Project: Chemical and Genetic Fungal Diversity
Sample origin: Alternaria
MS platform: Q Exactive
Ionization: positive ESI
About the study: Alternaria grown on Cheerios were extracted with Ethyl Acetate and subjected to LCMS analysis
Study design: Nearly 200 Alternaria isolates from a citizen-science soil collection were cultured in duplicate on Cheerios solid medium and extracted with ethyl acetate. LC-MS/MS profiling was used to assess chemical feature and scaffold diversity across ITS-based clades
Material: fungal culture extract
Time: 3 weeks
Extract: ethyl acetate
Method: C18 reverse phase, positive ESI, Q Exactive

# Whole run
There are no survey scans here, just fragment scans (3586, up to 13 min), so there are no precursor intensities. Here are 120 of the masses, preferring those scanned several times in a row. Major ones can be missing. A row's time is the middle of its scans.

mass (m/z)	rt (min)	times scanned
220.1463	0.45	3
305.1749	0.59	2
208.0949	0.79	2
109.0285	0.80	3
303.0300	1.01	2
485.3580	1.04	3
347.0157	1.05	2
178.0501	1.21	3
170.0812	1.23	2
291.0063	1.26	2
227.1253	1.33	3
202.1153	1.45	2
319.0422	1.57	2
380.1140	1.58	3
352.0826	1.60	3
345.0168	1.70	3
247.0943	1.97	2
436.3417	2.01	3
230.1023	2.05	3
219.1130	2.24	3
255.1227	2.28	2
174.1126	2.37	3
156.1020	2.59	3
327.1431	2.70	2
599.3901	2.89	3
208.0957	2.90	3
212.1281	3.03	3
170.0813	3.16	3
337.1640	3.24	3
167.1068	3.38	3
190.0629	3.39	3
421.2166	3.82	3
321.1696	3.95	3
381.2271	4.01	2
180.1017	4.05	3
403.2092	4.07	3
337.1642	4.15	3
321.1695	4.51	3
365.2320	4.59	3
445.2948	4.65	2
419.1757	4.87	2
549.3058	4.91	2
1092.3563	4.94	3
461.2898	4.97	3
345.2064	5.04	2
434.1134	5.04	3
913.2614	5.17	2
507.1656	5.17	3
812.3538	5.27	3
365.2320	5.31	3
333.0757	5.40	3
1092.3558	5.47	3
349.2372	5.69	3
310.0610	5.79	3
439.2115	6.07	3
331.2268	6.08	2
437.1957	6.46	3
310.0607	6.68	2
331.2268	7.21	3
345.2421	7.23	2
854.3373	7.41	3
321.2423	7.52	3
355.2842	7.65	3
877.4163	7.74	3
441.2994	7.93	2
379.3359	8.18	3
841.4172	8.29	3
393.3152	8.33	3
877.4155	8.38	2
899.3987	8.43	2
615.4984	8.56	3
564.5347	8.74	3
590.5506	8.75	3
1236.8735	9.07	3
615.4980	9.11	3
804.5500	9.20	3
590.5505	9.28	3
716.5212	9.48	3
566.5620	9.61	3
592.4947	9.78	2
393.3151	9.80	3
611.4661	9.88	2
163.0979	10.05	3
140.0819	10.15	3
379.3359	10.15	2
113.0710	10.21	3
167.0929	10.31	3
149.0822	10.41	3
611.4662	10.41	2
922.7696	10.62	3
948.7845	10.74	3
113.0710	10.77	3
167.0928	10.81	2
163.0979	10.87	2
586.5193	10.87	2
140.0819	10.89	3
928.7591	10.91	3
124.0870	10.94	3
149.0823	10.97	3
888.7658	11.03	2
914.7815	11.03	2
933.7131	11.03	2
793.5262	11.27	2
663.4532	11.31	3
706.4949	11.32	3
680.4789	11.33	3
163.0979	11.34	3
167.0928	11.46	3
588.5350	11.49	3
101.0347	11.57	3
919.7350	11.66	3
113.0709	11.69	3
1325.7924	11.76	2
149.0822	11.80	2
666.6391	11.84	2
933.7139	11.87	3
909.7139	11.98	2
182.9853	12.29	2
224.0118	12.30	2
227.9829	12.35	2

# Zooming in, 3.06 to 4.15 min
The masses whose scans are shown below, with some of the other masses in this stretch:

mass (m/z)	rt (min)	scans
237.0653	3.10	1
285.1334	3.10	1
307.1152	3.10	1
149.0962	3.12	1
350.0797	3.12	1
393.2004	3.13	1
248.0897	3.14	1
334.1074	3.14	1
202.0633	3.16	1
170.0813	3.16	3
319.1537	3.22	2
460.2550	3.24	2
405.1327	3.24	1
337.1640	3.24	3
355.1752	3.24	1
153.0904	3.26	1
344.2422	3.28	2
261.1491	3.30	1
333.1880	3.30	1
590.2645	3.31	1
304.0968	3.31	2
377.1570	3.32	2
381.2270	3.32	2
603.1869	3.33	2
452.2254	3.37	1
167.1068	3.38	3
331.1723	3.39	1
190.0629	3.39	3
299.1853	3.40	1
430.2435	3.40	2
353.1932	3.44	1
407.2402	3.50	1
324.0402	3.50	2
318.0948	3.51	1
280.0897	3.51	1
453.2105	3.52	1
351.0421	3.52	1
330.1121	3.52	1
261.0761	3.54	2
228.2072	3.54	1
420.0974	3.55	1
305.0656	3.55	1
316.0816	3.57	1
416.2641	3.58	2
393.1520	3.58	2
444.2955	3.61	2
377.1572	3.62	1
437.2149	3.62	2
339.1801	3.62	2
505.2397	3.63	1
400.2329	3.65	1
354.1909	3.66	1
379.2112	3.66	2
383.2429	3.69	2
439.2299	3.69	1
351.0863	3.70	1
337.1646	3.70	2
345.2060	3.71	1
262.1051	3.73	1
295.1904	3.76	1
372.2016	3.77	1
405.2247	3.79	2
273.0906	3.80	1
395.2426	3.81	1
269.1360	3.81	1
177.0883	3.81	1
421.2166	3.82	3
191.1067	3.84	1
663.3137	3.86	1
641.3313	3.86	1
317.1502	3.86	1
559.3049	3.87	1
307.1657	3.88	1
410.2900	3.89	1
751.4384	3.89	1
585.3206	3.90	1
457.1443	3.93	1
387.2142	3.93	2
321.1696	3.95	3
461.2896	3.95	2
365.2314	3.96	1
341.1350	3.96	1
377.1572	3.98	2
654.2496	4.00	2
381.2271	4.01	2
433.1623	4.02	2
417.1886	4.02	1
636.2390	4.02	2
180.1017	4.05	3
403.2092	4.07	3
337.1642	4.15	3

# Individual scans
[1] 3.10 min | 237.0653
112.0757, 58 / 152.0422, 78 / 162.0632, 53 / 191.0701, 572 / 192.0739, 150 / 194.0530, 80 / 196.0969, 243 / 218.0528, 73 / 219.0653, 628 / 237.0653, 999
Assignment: Small ions: 112.0757 C6H10NO+.

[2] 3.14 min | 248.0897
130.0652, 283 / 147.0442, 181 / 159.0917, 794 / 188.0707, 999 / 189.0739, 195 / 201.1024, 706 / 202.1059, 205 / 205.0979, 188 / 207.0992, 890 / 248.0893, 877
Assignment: Tentative composition C11H15NNaO4+. This scan alone may not settle the call. Much of the strong signal is not assigned to this ion.

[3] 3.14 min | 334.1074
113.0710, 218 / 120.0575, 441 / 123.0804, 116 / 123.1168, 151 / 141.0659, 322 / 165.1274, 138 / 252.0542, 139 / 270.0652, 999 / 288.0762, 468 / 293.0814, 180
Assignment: Likely metal adduct ion.

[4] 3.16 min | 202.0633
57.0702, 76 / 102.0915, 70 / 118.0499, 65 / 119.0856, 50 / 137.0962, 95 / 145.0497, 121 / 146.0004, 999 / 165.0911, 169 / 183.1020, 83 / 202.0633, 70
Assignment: Losses from the precursor: C4H8 to 146.0004. Small ions: 137.0962 C9H13O+, 102.0915 C5H12NO+, 57.0702 C4H9+.

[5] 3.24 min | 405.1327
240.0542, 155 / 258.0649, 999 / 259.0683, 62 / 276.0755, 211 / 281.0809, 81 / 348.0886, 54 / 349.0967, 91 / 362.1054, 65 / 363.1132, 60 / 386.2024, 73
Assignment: Formula candidates: C16H25N2O8S+ 0.14.

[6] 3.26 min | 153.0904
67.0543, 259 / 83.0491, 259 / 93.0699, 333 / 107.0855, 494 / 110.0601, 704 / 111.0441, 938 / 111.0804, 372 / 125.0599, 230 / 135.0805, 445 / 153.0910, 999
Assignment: Losses from the precursor: H2O to 135.0805, C2H2O to 111.0804, C3H6 to 111.0441, CH2O2 to 107.0855. Small ions: 135.0805 C9H11O+, 125.0599 C7H9O2+, 111.0804 C7H11O+, 111.0441 C6H7O2+, 110.0601 C6H8NO+, 107.0855 C8H11+, 93.0699 C7H9+, 83.0491 C5H7O+, 67.0543 C5H7+.

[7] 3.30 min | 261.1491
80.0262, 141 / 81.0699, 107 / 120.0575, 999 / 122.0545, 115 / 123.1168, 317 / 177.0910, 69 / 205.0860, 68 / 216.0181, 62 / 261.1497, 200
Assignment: Tentative composition C16H21O3+. This scan alone may not settle the call.
Peaks:
- 80.0262 C5H4O+•
- 81.0699 C6H9+
- 120.0575 C8H8O+•
- 123.1168 C9H15+
- 177.0910 C11H13O2+ loss of C5H8O
- 205.0860 C12H13O3+ loss of C4H8
- 261.1497 precursor

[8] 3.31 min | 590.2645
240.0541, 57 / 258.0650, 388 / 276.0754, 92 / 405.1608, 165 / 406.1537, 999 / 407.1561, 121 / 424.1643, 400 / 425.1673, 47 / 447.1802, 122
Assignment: Unassigned.

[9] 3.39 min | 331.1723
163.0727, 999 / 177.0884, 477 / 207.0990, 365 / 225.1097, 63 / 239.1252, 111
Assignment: Tentative composition C12H23N6O5+.
Possible structures (probability):
- 8% COCN(COC)c1nc(NC=O)nc(N(COC)COC)n1 as [M+H]+
- 6% COCN(CO)c1nc(N(CO)COC)nc(N(CO)COC)n1 as [M+H-H2O]+
- 3% COCN(CO)c1nc(N(CO)CO)nc(N(COC)COC)n1 as [M+H-H2O]+
- 83% something else
Peaks:
- 163.0727 C6H7N6+
- 177.0884 C7H9N6+
- 225.1097 C8H13N6O2+
- 239.1252 C9H15N6O2+ loss of C3H8O3

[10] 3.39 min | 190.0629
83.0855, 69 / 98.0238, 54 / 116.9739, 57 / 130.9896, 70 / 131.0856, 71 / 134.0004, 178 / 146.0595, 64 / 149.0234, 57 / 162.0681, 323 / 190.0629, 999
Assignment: C8H13ClNO2+; most likely C8H12ClNO2 as [M+H]+. No structure assigned.
Peaks:
- 83.0855 C6H11+
- 98.0238 C4H4NO2+ loss of C4H9Cl
- 116.9739 C4H2ClO2+ loss of C4H11N
- 130.9896 C5H4ClO2+ loss of C3H9N
- 134.0004 C4H5ClNO2+ loss of C4H8
- 162.0681 C7H13ClNO+ loss of CO
- 190.0629 precursor

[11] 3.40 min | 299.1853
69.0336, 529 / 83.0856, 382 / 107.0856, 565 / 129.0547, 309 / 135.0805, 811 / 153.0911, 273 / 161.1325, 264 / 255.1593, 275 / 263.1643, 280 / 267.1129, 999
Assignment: Composition C16H27O5+; not identified further.
Possible structures for C16H26O5 [M+H]+ (probability):
- 6% Artemether, COC1OC2OC3(C)CCC4C(C)CCC(C1C)C24OO3
- 4% CCC(C)C1OC2(C=CC1C)CC(O)CC(CC(=O)O)O2
- 90% something else
Peaks:
- 69.0336 C4H5O+
- 83.0856 C6H11+
- 107.0856 C8H11+
- 129.0547 C6H9O3+
- 135.0805 C9H11O+
- 153.0911 C9H13O2+
- 161.1325 C12H17+
- 255.1593 C14H23O4+ loss of C2H4O
- 263.1643 C16H23O3+ loss of 2 H2O

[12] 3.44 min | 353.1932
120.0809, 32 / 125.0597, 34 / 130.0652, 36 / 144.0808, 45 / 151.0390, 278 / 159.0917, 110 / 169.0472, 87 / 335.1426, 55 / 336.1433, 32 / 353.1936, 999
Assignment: Formula candidates: C15H25N6O4+ 0.76. If right, neutral C15H24N6O4, [M+H]+. If C15H25N6O4+: peaks explained: 159.0917 C10H11N2+, 151.0390 C8H7O3+, 144.0808 C10H10N+, 130.0652 C9H8N+, 125.0597 C7H9O2+, 120.0809 C8H10N+.

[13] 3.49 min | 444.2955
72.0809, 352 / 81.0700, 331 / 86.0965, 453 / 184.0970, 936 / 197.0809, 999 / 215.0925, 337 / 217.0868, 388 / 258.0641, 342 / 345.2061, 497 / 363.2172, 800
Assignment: Small ions: 86.0965 C5H12N+, 81.0700 C6H9+, 72.0809 C4H10N+.

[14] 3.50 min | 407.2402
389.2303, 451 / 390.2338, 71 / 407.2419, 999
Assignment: Tentative composition C21H36NaO6+. This scan alone may not settle the call.
Peaks:
- 389.2303 C21H34NaO5+ loss of H2O
- 407.2419 precursor

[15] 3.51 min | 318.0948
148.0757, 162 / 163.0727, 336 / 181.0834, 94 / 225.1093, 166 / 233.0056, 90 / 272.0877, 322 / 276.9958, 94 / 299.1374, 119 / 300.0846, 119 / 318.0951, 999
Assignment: Tentative composition C14H17NNaO6+.
Peaks:
- 148.0757 C9H10NO+
- 163.0727 C8H12NaO2+
- 181.0834 C8H14NaO3+
- 233.0056 C9H6NaO6+ loss of C5H11N
- 300.0846 C14H15NNaO5+ loss of H2O
- 318.0951 precursor

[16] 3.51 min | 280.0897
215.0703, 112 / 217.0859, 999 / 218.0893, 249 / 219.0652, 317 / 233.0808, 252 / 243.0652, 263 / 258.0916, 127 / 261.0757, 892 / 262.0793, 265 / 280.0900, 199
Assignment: Unknown.

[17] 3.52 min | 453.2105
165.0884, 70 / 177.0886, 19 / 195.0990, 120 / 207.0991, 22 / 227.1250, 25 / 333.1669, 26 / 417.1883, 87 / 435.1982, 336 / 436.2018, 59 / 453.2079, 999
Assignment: Formula candidates: C21H34NaO9+ 0.45.

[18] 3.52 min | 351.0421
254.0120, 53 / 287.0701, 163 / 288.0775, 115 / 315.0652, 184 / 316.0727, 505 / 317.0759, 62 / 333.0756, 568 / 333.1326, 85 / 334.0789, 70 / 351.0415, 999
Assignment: Losses from the precursor: HCl to 315.0652.

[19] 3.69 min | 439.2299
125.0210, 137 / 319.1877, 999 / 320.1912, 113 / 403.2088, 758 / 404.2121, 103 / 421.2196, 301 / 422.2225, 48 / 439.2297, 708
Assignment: C21H36NaO8+; most likely C21H36O8 as [M+Na]+. No structure assigned.
Possible structures for C21H36O8 [M+Na]+ (probability):
- 12% CC1CC2(CO2)C(O)C(C)C(O)C(C)C(=O)OC(C(C)O)C(C)C(O)C(C)C1=O
- 4% CCC1OC(=O)C(C)C(O)C(C)C(=O)C(C)(O)CC(C)C(=O)C(C)C(O)C1(C)O (in silico)
- 84% something else
Peaks:
- 125.0210 C4H6NaO3+
- 319.1877 C17H28NaO4+
- 421.2196 C21H34NaO7+ loss of H2O
- 439.2297 precursor

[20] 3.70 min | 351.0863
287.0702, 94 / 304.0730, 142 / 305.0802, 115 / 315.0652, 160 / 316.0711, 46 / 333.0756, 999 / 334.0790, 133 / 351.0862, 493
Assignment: C20H15O6+; most likely C20H14O6 as [M+H]+. No structure assigned.
Possible structures for C20H14O6 [M+H]+ (probability):
- 23% 4,7,8,9,10-pentahydroxy-8,9-dihydro-7H-perylen-3-one, O=C1C=Cc2c3ccc(O)c4c3c(c3ccc(O)c1c23)C(O)C(O)C4O
- 20% Stemphyltoxin II, O=C1CCC2(O)c3c(ccc(O)c31)-c1ccc(O)c3c1C2C1OC1C3=O
- 16% Alteichin, O=C1CC(O)C2c3c(ccc(O)c31)-c1ccc(O)c3c1C2(O)C=CC3=O
- 41% something else
Peaks:
- 287.0702 C19H11O3+ loss of CH2O2 + H2O
- 304.0730 C19H12O4+•
- 305.0802 C19H13O4+ loss of CH2O2
- 315.0652 C20H11O4+ loss of 2 H2O
- 333.0756 C20H13O5+ loss of H2O
- 351.0862 precursor

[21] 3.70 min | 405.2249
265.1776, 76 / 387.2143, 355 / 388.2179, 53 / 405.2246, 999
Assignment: C21H34NaO6+; most likely C21H34O6 as [M+Na]+. No structure assigned. Class: Prenol lipids.
Peaks:
- 265.1776 C14H26NaO3+
- 387.2143 C21H32NaO5+ loss of H2O
- 405.2246 precursor

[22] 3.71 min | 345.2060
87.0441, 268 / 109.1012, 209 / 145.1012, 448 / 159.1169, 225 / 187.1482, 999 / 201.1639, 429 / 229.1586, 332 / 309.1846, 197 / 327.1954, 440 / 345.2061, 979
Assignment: Composition C21H29O4+; not identified further.
Peaks:
- 87.0441 C4H7O2+
- 109.1012 C8H13+
- 145.1012 C11H13+
- 159.1169 C12H15+
- 187.1482 C14H19+
- 201.1639 C15H21+
- 229.1586 C16H21O+
- 309.1846 C21H25O2+ loss of 2 H2O
- 327.1954 C21H27O3+ loss of H2O
- 345.2061 precursor

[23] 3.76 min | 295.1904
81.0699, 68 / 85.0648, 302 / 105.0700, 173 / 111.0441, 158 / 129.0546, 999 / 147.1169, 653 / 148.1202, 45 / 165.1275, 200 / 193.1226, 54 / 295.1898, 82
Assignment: C17H27O4+; most likely C17H26O4 as [M+H]+. No structure assigned.
Peaks:
- 81.0699 C6H9+
- 85.0648 C5H9O+
- 105.0700 C8H9+
- 111.0441 C6H7O2+
- 129.0546 C6H9O3+
- 147.1169 C11H15+
- 165.1275 C11H17O+
- 193.1226 C12H17O2+
- 295.1898 precursor

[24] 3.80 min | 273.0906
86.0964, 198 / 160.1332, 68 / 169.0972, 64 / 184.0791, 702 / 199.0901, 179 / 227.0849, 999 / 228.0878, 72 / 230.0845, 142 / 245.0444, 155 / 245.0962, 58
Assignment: C11H17N2O4S+; most likely C11H16N2O4S as [M+H]+. No structure assigned. Class: Carboxylic acids and derivatives.
Peaks:
- 86.0964 C5H12N+
- 169.0972 C8H13N2O2+
- 184.0791 C9H14NOS+ loss of C2H3NO3
- 199.0901 C9H15N2OS+ loss of C2H2O3
- 227.0849 C10H15N2O2S+ loss of CH2O2
- 230.0845 C10H16NO3S+ loss of HNCO
- 245.0962 C10H17N2O3S+ loss of CO

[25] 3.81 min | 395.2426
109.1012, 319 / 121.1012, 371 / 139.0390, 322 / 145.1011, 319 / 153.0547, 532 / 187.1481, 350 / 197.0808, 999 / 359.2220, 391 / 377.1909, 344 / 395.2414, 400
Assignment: Tentative composition C22H35O6+.
Peaks:
- 109.1012 C8H13+
- 121.1012 C9H13+
- 139.0390 C7H7O3+
- 145.1011 C11H13+
- 153.0547 C8H9O3+
- 187.1481 C14H19+
- 197.0808 C10H13O4+
- 359.2220 C22H31O4+ loss of 2 H2O
- 395.2414 precursor

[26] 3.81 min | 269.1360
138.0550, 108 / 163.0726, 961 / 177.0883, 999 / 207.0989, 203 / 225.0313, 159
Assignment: Composition C12H22NaO5+; not identified further. Another ion of the same compound would help confirm this.
Peaks:
- 163.0726 C8H12NaO2+
- 177.0883 C9H14NaO2+ loss of C3H8O3
- 207.0989 C10H16NaO3+ loss of C2H6O2

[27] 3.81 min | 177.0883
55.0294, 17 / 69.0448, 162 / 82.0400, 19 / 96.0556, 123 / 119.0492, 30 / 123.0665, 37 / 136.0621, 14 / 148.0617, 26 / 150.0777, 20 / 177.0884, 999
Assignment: Tentative composition C7H9N6+.
Peaks:
- 55.0294 C2H3N2+
- 69.0448 C3H5N2+
- 82.0400 C3H4N3+ loss of C4H5N3
- 96.0556 C4H6N3+ loss of C3H3N3
- 123.0665 C5H7N4+ loss of C2H2N2
- 136.0621 C5H6N5+ loss of C2H3N
- 148.0617 C6H6N5+ loss of CH3N
- 150.0777 C6H8N5+ loss of HCN
- 177.0884 precursor

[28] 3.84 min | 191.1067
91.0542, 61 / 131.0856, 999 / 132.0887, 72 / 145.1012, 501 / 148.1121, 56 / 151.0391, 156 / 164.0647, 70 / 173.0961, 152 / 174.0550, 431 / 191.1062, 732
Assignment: Composition C12H15O2+; not identified further.
Peaks:
- 91.0542 C7H7+
- 131.0856 C10H11+ loss of C2H4O2
- 145.1012 C11H13+ loss of CH2O2
- 173.0961 C12H13O+ loss of H2O
- 191.1062 precursor

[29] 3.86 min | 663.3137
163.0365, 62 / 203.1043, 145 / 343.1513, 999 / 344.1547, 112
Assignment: Composition C36H48NaO10+; not identified further.
Peaks:
- 163.0365 C7H8NaO3+
- 203.1043 C11H16NaO2+
- 343.1513 C18H24NaO5+

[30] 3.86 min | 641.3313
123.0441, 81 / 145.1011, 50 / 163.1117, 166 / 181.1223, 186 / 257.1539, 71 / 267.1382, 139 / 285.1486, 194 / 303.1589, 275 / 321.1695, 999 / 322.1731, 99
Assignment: Composition C36H49O10+; not identified further.
Peaks:
- 123.0441 C7H7O2+
- 145.1011 C11H13+
- 163.1117 C11H15O+
- 181.1223 C11H17O2+
- 257.1539 C17H21O2+
- 267.1382 C18H19O2+
- 285.1486 C18H21O3+
- 303.1589 C18H23O4+
- 321.1695 C18H25O5+

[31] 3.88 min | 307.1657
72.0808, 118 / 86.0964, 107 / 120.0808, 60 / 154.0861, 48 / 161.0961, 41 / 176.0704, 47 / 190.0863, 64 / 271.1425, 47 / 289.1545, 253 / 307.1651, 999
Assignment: Tentative composition C16H23N2O4+.
Peaks:
- 72.0808 C4H10N+
- 86.0964 C5H12N+
- 120.0808 C8H10N+
- 154.0861 C8H12NO2+
- 161.0961 C11H13O+
- 176.0704 C10H10NO2+
- 190.0863 C11H12NO2+
- 289.1545 C16H21N2O3+ loss of H2O
- 307.1651 precursor

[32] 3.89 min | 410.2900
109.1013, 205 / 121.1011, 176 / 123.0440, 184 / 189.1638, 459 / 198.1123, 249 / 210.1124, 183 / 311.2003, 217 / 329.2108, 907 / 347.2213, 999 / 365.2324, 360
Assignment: Composition C23H40NO5+; not identified further. Class: Prenol lipids.
Peaks:
- 109.1013 C8H13+
- 121.1011 C9H13+
- 123.0440 C7H7O2+
- 189.1638 C14H21+
- 198.1123 C10H16NO3+
- 210.1124 C11H16NO3+
- 311.2003 C21H27O2+
- 329.2108 C21H29O3+
- 347.2213 C21H31O4+
- 365.2324 C21H33O5+ loss of C2H7N

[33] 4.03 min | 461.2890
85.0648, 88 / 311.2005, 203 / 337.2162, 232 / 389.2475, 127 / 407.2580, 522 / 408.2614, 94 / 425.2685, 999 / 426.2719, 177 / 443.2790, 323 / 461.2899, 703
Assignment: Composition C27H41O6+; not identified further. Class: Steroids and steroid derivatives.
Peaks:
- 85.0648 C5H9O+
- 311.2005 C21H27O2+
- 389.2475 C27H33O2+
- 407.2580 C27H35O3+ loss of 3 H2O
- 425.2685 C27H37O4+ loss of 2 H2O
- 443.2790 C27H39O5+ loss of H2O
- 461.2899 precursor

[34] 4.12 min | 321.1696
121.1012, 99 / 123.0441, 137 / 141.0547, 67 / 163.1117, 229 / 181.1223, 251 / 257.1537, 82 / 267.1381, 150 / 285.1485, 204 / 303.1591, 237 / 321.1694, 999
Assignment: Composition C18H25O5+; not identified further.
Peaks:
- 121.1012 C9H13+
- 123.0441 C7H7O2+
- 141.0547 C7H9O3+
- 163.1117 C11H15O+
- 181.1223 C11H17O2+
- 257.1537 C17H21O2+ loss of CH2O2 + H2O
- 267.1381 C18H19O2+ loss of 3 H2O
- 285.1485 C18H21O3+ loss of 2 H2O
- 303.1591 C18H23O4+ loss of H2O
- 321.1694 precursor

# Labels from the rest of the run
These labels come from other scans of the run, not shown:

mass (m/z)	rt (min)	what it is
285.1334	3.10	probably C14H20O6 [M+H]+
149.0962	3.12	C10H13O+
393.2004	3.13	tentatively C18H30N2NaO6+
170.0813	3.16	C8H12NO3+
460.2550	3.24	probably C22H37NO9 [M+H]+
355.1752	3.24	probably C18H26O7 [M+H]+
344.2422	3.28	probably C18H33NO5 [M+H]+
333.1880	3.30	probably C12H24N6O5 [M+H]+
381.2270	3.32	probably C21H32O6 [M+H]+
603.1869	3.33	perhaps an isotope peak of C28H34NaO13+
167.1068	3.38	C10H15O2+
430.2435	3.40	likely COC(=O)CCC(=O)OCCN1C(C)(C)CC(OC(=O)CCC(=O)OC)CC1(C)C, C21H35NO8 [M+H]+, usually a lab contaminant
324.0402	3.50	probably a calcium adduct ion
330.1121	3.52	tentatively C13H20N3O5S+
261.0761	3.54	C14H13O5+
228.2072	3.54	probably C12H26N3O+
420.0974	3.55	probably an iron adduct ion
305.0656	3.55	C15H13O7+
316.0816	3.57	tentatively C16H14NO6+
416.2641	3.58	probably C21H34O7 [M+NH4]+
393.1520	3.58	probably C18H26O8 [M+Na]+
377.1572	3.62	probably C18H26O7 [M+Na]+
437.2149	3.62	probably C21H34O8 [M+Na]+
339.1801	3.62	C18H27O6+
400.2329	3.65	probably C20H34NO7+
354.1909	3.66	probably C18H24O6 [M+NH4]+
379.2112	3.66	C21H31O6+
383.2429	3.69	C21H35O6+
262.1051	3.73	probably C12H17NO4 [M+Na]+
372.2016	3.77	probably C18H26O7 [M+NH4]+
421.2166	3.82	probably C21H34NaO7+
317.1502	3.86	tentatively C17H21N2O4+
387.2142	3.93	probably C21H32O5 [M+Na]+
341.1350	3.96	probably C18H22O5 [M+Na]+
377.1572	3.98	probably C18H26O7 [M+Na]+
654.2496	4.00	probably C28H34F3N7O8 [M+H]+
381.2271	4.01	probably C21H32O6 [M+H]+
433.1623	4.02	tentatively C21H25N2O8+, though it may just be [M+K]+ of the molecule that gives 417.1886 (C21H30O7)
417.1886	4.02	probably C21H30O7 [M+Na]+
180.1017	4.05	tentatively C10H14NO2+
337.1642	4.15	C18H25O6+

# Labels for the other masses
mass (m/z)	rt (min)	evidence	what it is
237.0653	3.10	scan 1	not assigned
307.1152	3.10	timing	probably [M+Na]+ of the molecule that gives 285.1334 (C14H20O6)
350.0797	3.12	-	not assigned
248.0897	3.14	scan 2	tentatively C11H15NNaO4+ (the spectrum may be mixed)
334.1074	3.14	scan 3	probably a metal adduct ion
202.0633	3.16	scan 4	not assigned
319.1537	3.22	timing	probably [M+H-2H2O]+ of the molecule that gives 355.1752 (C18H26O7)
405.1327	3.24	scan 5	not assigned
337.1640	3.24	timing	probably [M+H-H2O]+ of the molecule that gives 355.1752 (C18H26O7)
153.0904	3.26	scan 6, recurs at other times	not assigned (perhaps background, or a peak's tail)
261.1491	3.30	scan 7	tentatively C16H21O3+
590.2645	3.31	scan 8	not assigned
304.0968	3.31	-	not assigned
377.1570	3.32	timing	probably [M+Na]+ of the molecule that gives 355.1752 (C18H26O7)
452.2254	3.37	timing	probably [M+Na]+ of the molecule that gives 430.2435 (C21H35NO8), usually a lab contaminant
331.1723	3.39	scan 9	tentatively C12H23N6O5+
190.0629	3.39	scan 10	probably C8H12ClNO2 [M+H]+
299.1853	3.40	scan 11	C16H27O5+
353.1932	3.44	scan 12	not assigned
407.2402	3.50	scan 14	tentatively C21H36NaO6+
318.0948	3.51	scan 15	tentatively C14H17NNaO6+
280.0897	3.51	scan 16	not assigned
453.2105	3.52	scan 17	not assigned
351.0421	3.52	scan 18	not assigned
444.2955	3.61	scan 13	not assigned
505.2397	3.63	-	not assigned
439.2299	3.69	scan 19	probably C21H36O8 [M+Na]+
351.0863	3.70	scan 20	probably C20H14O6 [M+H]+
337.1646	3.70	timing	probably [M+H]+ of the molecule that gives 354.1909 (C18H24O6)
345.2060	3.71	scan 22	C21H29O4+
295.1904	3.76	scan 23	probably C17H26O4 [M+H]+
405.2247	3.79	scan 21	probably C21H34O6 [M+Na]+
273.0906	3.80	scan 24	probably C11H16N2O4S [M+H]+
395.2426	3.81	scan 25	tentatively C22H35O6+
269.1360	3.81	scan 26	probably C12H22NaO5+
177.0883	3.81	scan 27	tentatively C7H9N6+
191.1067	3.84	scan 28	C12H15O2+
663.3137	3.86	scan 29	C36H48NaO10+
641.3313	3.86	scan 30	C36H49O10+
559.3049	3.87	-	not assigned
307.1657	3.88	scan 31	tentatively C16H23N2O4+
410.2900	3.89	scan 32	C23H40NO5+
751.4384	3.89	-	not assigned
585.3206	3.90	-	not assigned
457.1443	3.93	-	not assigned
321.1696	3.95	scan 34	C18H25O5+
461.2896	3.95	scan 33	C27H41O6+
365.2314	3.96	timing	probably [M+H]+ of the molecule that gives 387.2142 (C21H32O5)
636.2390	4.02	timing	probably [M+H-H2O]+ of the molecule that gives 654.2496 (C28H34F3N7O8)
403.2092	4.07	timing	probably [M+Na]+ of the molecule that gives 381.2271 (C21H32O6)

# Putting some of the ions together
- At 3.10 min, 2 masses probably come from one molecule, C14H20O6: 285.1334 [M+H]+ and 307.1152 [M+Na]+.
- At 3.24 min, 4 masses probably come from one molecule, C18H26O7: 355.1752 [M+H]+, 377.1570 [M+Na]+, 337.1640 [M+H-H2O]+ and 319.1537 [M+H-2H2O]+.
- At 3.40 min, 2 masses probably come from one molecule, likely COC(=O)CCC(=O)OCCN1C(C)(C)CC(OC(=O)CCC(=O)OC)CC1(C)C (C21H35NO8), usually a lab contaminant: 430.2435 [M+H]+ and 452.2254 [M+Na]+.
- At 3.66 min, 2 masses probably come from one molecule, C18H24O6: 354.1909 [M+NH4]+ and 337.1646 [M+H]+.
- At 3.93 min, 2 masses probably come from one molecule, C21H32O5: 387.2142 [M+Na]+ and 365.2314 [M+H]+.
- At 4.00 min, 2 masses probably come from one molecule, C28H34F3N7O8: 654.2496 [M+H]+ and 636.2390 [M+H-H2O]+.
- At 4.01 min, 2 masses probably come from one molecule, C21H32O6: 381.2271 [M+H]+ and 403.2092 [M+Na]+.